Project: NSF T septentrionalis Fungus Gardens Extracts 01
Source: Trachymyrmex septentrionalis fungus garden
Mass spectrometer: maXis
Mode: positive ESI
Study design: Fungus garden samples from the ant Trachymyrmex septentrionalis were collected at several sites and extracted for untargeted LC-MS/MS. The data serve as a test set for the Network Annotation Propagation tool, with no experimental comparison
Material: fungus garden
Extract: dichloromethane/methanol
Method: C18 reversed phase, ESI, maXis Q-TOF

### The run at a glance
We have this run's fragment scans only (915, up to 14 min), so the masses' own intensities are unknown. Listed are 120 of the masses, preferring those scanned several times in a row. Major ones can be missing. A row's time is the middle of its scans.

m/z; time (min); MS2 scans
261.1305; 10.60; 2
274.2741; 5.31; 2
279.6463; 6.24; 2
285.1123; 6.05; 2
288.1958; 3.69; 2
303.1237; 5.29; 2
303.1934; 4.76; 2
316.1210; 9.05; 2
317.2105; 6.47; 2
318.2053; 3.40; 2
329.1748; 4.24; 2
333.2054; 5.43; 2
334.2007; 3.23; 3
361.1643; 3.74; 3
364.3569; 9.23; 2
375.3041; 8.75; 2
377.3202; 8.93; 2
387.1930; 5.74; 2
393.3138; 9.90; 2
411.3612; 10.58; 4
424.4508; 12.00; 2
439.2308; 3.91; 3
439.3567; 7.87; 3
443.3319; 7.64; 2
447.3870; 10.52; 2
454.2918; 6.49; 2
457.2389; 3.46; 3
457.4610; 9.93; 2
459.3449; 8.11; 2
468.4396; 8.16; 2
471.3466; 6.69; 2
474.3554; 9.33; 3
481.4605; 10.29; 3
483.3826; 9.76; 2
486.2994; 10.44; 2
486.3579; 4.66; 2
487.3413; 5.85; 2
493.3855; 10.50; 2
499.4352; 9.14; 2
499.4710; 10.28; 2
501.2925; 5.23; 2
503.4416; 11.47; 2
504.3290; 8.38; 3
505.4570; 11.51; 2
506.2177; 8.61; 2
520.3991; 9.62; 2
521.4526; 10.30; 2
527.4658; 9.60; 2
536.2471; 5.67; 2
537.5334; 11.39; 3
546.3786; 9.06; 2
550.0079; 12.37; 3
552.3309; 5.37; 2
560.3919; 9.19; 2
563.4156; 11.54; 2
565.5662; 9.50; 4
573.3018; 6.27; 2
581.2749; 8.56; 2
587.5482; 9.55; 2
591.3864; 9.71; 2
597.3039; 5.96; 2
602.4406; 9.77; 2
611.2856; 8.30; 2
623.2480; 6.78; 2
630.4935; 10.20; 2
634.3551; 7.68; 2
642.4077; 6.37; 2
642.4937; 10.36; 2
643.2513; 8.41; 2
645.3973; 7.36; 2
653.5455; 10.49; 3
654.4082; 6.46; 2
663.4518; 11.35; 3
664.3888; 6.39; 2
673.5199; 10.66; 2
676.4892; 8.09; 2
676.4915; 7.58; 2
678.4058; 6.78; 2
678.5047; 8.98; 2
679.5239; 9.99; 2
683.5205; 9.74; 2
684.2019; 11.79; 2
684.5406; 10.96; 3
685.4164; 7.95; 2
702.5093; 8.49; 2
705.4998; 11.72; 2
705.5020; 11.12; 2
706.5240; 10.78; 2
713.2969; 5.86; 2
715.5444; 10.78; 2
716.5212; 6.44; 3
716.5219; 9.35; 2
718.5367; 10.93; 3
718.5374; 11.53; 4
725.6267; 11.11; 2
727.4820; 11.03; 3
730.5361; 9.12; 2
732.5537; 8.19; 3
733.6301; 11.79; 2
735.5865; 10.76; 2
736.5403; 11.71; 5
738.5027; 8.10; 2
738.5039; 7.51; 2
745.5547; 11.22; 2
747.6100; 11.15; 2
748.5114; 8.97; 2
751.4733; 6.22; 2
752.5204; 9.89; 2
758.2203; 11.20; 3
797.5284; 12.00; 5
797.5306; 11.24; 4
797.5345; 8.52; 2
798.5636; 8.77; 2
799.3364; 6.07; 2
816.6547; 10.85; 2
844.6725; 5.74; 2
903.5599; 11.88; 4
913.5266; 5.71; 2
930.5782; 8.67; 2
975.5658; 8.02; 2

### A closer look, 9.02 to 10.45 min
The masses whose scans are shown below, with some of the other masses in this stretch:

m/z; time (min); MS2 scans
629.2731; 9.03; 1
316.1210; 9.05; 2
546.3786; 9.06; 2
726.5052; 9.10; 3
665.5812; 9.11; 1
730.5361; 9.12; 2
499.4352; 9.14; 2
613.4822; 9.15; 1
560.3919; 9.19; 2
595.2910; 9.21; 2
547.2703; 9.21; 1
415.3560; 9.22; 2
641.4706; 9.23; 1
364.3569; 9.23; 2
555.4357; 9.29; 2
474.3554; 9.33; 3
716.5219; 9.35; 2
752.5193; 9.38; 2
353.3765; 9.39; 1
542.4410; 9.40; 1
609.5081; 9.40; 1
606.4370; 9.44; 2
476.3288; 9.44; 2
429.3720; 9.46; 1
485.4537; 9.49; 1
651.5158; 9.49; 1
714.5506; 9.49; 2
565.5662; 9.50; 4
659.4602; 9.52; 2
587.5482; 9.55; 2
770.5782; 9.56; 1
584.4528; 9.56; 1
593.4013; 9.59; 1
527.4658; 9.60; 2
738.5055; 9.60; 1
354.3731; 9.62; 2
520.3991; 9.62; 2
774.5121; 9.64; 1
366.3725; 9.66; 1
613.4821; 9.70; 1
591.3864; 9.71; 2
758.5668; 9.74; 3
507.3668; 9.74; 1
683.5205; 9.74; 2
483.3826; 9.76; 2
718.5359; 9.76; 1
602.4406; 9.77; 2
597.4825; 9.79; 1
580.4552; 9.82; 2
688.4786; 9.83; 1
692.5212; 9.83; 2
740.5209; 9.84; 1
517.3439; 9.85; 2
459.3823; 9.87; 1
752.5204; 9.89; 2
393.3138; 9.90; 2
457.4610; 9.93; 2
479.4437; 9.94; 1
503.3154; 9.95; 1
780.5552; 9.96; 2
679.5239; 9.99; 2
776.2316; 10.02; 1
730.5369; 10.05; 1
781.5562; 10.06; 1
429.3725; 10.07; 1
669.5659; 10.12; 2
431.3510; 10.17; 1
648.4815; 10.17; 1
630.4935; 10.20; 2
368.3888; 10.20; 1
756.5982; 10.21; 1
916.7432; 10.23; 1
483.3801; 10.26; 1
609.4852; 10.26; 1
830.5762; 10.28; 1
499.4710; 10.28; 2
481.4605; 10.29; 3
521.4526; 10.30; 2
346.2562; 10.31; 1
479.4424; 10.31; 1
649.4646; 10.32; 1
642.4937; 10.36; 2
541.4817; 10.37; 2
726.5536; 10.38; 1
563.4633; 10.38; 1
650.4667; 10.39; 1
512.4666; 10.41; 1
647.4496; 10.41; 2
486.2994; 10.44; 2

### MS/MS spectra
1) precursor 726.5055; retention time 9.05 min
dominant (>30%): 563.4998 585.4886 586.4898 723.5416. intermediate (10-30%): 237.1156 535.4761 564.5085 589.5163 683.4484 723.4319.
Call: Fragments are those of a phosphatidylethanolamine. Mass fits PE 35:4, C40H72NO8P, as [M+H]+.

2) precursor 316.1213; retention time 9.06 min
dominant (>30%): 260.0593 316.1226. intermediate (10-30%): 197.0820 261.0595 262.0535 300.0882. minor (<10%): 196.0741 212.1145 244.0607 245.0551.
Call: Losses from the precursor: C4H8 to 260.0593. [M+H]+ of C17H18ClN3O, probably Bumetrizole, Cc1cc(-n2nc3ccc(Cl)cc3n2)c(O)c(C(C)(C)C)c1. This scan alone may not settle the call. Estimated probability 0.81.
Ranked candidates for C17H18ClN3O [M+H]+: Bumetrizole, Cc1cc(-n2nc3ccc(Cl)cc3n2)c(O)c(C(C)(C)C)c1 (81%); not listed (19%)

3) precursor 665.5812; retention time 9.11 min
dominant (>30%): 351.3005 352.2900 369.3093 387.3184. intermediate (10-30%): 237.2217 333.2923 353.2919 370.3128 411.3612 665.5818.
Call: Composition C40H77N2O5+; not identified further. This scan alone may not settle the call. Estimated probability 0.90.
Ranked candidates for C40H76N2O5 [M+H]+: CCCCCCCCCCCCCC(CC(=O)NC(CCCN)C(=O)O)OC(=O)CCCCCCCCCC1CC1CCCCCC (9%); CCCCCCCCCC=CCCCCCCCC(=O)OC(CCCCCCCC)CCCCCCC(=O)NC(CCCN)C(=O)O (4%); not listed (87%)

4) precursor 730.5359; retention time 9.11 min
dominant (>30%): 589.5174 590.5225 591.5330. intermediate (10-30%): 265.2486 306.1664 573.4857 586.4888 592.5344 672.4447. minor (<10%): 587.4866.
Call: Assigned product ions: 591.5330 C38H71O4+, 589.5174 C38H69O4+, 573.4857 C37H65O4+. Level 3: PE 35:2 | C40H76NO8P | [M+H]+.

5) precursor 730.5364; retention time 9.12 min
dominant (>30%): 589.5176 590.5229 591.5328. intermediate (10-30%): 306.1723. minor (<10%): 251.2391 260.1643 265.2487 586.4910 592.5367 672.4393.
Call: phosphatidylethanolamine; PE 35:2; C40H76NO8P; [M+H]+. Sum composition; the individual chains are not resolved.

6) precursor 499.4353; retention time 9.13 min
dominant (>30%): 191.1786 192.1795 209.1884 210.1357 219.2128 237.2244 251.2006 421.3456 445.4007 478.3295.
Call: Ion formula probably C30H59O5+.

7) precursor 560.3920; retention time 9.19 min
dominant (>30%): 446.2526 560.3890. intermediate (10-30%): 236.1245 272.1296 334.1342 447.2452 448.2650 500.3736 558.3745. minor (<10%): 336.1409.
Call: Ion formula probably C31H55NNaO6+. This scan alone may not settle the call.

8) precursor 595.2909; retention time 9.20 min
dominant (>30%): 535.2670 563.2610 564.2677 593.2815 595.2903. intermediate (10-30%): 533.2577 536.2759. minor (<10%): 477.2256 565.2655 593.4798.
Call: Ion formula probably C35H39N4O5+.

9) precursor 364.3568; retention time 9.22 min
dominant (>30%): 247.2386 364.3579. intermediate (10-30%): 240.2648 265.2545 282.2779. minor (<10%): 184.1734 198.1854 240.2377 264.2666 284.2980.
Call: Ion formula probably C24H46NO+. This scan alone may not settle the call.

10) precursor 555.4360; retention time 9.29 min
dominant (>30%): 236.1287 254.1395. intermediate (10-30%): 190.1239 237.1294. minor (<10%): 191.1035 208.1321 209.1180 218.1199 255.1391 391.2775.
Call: Ion formula probably C31H59N2O6+. This ion alone may not settle the call. Estimated probability 0.63.

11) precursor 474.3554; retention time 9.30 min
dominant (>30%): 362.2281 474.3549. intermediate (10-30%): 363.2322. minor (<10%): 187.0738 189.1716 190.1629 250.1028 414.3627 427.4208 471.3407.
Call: Ion formula probably C29H48NO4+. This scan alone may not settle the call.

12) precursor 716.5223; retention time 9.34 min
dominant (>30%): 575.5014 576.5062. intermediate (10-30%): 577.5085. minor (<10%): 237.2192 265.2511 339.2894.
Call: PE 34:2, C39H74NO8P, [M+H]+; phosphatidylethanolamine by its class-specific fragments.

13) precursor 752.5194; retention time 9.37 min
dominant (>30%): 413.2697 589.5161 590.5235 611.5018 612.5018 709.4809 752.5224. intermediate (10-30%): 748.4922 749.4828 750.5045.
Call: Losses from the precursor: C2H8NO4P to 611.5018. Ion formula probably C40H76NNaO8P+. Estimated probability 0.74.

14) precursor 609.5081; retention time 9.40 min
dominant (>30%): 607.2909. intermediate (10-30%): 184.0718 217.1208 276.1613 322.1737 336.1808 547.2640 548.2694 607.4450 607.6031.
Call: Ion formula probably C37H69O6+. Much of the strong signal is not assigned to this ion.

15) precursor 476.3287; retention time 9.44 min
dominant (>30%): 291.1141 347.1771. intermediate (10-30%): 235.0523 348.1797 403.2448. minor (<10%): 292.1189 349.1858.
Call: Assigned ions: 347.1771 C20H28O3P+, 291.1141 C16H20O3P+, 235.0523 C12H12O3P+. Tentatively bis(2,4-ditert-butylphenyl) hydrogen phosphite, CC(C)(C)c1ccc(OP(O)Oc2ccc(C(C)(C)C)cc2C(C)(C)C)c(C(C)(C)C)c1 (C28H43O3P, [M+NH4]+). Estimated probability 0.57. Class: Benzene and substituted derivatives.
Ranked candidates for C28H43O3P [M+NH4]+: bis(2,4-ditert-butylphenyl) hydrogen phosphite, CC(C)(C)c1ccc(OP(O)Oc2ccc(C(C)(C)C)cc2C(C)(C)C)c(C(C)(C)C)c1 (57%); not listed (43%)

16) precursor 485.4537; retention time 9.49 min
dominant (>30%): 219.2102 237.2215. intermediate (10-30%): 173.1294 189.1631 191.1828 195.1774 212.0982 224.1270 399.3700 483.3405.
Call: Ion formula probably C30H61O4+. This scan alone may not settle the call.

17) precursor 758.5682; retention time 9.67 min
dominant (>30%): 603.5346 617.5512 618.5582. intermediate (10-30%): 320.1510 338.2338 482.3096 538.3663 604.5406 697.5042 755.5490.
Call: Fragments: 618.5582 C36H77NO4P+, 617.5512 C40H73O4+, 604.5406 C35H75NO4P+, 603.5346 C39H71O4+. Composition C42H81NO8P+; not identified further. Estimated probability 0.92.

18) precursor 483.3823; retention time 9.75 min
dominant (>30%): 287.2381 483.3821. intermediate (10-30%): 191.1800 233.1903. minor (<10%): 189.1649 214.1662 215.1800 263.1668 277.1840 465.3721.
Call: Composition C32H51O3+; not identified further. Estimated probability 0.96.

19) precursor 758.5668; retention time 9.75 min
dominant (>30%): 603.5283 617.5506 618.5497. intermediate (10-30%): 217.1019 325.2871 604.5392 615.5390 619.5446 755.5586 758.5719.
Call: Level 3: PE 37:2 | C42H80NO8P | [M+H]+.

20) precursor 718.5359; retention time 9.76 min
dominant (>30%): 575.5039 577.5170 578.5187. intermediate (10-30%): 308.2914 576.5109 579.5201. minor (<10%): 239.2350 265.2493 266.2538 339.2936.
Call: Fragments are those of a phosphatidylethanolamine. Mass fits PE 34:1, C39H76NO8P, as [M+H]+.

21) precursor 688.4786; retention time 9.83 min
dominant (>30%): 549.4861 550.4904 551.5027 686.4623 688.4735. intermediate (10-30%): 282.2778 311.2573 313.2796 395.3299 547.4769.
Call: Ion formula probably C38H67NNaO8+. This scan alone may not settle the call. Estimated probability 0.52.

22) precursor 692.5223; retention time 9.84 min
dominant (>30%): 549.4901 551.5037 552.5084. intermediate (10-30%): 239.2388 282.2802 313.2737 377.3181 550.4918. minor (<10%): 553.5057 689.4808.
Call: [M+H]+ of PE 32:0, C37H74NO8P (rule-based lipid annotation).

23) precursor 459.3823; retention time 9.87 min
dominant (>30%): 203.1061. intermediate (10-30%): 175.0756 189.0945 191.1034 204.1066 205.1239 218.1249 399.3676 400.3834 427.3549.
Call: Fragment formulas: 427.3549 C29H47O2+, 203.1061 C13H15O2+, 175.0756 C11H11O2+. Composition C30H51O3+; not identified further. Estimated probability 0.94.

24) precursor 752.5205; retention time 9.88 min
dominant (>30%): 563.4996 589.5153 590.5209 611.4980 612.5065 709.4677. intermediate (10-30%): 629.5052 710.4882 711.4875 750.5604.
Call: Fragments are those of a phosphatidylethanolamine. Mass fits PE 37:5, C42H74NO8P, as [M+H]+.

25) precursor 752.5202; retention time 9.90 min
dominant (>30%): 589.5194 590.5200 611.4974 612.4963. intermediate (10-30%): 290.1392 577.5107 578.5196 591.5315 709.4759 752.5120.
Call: Assigned product ions: 709.4759 C38H71NaO8P+, 589.5194 C38H69O4+. Ion formula probably C40H76NNaO8P+. Estimated probability 0.74.

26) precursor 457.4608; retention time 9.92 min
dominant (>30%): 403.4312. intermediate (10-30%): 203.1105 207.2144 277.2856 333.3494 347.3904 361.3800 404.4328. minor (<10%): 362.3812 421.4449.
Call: Ion formula probably C29H61O3+.

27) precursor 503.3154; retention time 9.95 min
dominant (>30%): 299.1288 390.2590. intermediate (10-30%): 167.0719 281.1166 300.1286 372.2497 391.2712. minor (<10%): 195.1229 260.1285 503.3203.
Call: Ion formula probably C33H43O4+. This scan alone may not settle the call. Estimated probability 0.80.

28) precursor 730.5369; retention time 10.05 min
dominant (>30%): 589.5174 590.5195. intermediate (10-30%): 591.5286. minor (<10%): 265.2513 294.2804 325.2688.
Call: PE 35:2, C40H76NO8P, [M+H]+; phosphatidylethanolamine by its class-specific fragments.

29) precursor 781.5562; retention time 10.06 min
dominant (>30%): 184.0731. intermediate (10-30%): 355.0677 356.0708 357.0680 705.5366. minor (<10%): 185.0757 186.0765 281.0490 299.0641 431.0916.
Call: Probably PC 36:5, C44H78NO8P, as [M+H]+. What was isolated is the M+1 isotope of that ion. Estimated probability 0.81.

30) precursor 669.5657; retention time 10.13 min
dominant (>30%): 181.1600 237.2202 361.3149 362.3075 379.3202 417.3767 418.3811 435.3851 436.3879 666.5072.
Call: Ion formula probably C40H77O7+. This scan alone may not settle the call.

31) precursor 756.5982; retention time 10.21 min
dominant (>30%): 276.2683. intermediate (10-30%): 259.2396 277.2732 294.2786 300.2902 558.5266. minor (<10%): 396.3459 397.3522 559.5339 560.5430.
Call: Likely formula C43H81NO9 ([M+H]+, ion C43H82NO9+). Estimated probability 0.99.

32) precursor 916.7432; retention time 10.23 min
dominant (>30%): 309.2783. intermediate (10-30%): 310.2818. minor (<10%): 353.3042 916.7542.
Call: Fragment formulas: 353.3042 C22H41O3+, 309.2783 C20H37O2+. Ion formula probably C52H102NO11+. Estimated probability 0.65.
Ranked candidates for C52H98O11 [M+NH4]+: CCCCCCCCC=CCCCCCCCC(=O)OCCOCCOCCOCCOCCOCCOCCOCCOC(=O)CCCCCCCC=CCCCCCCCC (in silico) (22%); not listed (78%)

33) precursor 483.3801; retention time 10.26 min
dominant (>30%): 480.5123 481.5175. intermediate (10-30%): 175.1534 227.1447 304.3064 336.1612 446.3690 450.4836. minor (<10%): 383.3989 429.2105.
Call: Ion formula probably C32H51O3+. This scan alone may not settle the call. Much of the strong signal is not assigned to this ion.

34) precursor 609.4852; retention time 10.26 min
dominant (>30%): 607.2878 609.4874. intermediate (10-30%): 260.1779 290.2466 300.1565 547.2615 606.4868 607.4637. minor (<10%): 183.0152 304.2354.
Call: Composition C38H66NaO4+; not identified further. This ion alone may not settle the call.

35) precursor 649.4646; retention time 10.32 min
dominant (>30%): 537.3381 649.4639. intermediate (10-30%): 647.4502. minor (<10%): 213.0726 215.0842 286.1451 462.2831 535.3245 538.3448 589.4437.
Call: Losses from the precursor: C2H4O2 to 589.4437. Ion formula probably C36H66NaO8+. Estimated probability 0.57.

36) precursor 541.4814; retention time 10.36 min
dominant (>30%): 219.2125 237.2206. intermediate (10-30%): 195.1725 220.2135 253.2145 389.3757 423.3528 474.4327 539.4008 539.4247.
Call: Ion formula probably C33H65O5+.

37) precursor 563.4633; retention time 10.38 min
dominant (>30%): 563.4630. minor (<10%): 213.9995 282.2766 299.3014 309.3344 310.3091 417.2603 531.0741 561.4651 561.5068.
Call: Ion formula probably C33H64NaO5+. This ion alone may not settle the call.

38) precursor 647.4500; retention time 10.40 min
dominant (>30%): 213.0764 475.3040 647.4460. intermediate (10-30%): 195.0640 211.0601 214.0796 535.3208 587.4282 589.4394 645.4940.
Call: Losses from the precursor: C2H4O2 to 587.4282. Ion formula probably C36H64NaO8+. This scan alone may not settle the call. Estimated probability 0.71.

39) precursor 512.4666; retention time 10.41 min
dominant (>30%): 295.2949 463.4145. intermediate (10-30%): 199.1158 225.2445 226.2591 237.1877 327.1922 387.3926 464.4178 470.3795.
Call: Ion formula probably C31H62NO4+.

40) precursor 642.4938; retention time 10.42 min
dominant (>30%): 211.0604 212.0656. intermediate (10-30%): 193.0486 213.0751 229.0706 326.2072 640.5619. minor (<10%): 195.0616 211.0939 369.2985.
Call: Likely formula C36H64O8 ([M+NH4]+, ion C36H68NO8+). This ion alone may not settle the call. Estimated probability 0.76.

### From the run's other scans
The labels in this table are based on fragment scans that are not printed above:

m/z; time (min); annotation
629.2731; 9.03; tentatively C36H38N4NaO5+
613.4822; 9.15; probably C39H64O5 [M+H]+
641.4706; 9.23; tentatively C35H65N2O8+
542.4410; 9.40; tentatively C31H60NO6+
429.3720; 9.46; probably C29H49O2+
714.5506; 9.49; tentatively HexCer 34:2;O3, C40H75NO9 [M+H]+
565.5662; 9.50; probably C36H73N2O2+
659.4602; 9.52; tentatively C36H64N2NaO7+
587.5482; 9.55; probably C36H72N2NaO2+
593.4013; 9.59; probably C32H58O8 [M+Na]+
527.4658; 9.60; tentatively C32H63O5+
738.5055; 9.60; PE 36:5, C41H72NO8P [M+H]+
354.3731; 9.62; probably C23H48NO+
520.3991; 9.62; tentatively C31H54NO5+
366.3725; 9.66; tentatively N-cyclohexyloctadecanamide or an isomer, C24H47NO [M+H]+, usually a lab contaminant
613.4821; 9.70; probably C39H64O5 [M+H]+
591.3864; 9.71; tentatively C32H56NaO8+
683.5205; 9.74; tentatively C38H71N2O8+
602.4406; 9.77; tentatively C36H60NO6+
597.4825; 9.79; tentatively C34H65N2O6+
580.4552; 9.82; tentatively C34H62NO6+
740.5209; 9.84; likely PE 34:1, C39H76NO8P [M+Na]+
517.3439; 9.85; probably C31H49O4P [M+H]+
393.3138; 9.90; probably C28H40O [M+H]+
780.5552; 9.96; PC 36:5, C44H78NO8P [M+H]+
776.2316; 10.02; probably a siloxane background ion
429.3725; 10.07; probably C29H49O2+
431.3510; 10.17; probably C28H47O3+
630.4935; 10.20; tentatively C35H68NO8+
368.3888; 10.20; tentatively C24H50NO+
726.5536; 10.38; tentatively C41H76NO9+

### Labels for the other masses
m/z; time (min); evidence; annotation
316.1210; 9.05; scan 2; likely Bumetrizole, C17H18ClN3O [M+H]+, usually a lab contaminant
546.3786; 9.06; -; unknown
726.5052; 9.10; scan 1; PE 35:4, C40H72NO8P [M+H]+
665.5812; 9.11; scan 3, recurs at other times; probably C40H77N2O5+ (perhaps background, or a peak's tail)
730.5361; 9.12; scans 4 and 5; PE 35:2, C40H76NO8P [M+H]+
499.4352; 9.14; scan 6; tentatively C30H59O5+
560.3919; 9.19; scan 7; tentatively C31H55NNaO6+
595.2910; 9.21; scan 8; tentatively C35H39N4O5+
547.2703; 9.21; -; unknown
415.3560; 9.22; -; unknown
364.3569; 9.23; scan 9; tentatively C24H46NO+
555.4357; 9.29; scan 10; tentatively C31H59N2O6+
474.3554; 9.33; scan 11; tentatively C29H48NO4+
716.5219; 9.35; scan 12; PE 34:2, C39H74NO8P [M+H]+
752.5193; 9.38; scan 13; tentatively C40H76NNaO8P+
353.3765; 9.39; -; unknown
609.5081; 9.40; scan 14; tentatively C37H69O6+ (the spectrum may be mixed)
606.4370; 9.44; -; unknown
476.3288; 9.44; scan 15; tentatively bis(2,4-ditert-butylphenyl) hydrogen phosphite, C28H43O3P [M+NH4]+, usually a lab contaminant
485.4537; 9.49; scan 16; tentatively C30H61O4+
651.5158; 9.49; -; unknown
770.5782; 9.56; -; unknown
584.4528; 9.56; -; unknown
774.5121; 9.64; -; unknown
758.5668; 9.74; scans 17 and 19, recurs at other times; PE 37:2, C42H80NO8P [M+H]+ (perhaps background, or a peak's tail)
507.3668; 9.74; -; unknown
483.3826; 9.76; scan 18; C32H51O3+
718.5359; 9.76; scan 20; PE 34:1, C39H76NO8P [M+H]+
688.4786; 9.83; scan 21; tentatively C38H67NNaO8+
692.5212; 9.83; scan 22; PE 32:0, C37H74NO8P [M+H]+
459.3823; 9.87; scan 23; C30H51O3+
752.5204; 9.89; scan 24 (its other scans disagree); PE 37:5, C42H74NO8P [M+H]+
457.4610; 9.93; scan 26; tentatively C29H61O3+
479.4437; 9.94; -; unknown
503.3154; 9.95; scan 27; tentatively C33H43O4+
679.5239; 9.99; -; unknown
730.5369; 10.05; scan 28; PE 35:2, C40H76NO8P [M+H]+
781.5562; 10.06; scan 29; perhaps an isotope peak of C44H79NO8P+
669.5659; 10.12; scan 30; tentatively C40H77O7+
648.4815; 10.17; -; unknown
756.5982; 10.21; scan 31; probably C43H81NO9 [M+H]+
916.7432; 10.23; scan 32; tentatively C52H102NO11+
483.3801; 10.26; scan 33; tentatively C32H51O3+ (the spectrum may be mixed)
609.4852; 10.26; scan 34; probably C38H66NaO4+
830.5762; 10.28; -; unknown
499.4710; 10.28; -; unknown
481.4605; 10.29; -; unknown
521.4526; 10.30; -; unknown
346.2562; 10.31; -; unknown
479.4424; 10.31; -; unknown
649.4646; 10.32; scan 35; tentatively C36H66NaO8+
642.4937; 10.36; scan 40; probably C36H64O8 [M+NH4]+
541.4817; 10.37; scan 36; tentatively C33H65O5+
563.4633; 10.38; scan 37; tentatively C33H64NaO5+
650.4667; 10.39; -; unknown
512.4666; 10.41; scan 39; tentatively C31H62NO4+
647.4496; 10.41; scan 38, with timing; probably [M+Na]+ of the molecule that gives 642.4937 (C36H64O8)
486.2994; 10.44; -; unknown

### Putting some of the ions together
- At 10.36 min, 2 masses probably come from one molecule, C36H64O8: 642.4937 [M+NH4]+ and 647.4496 [M+Na]+.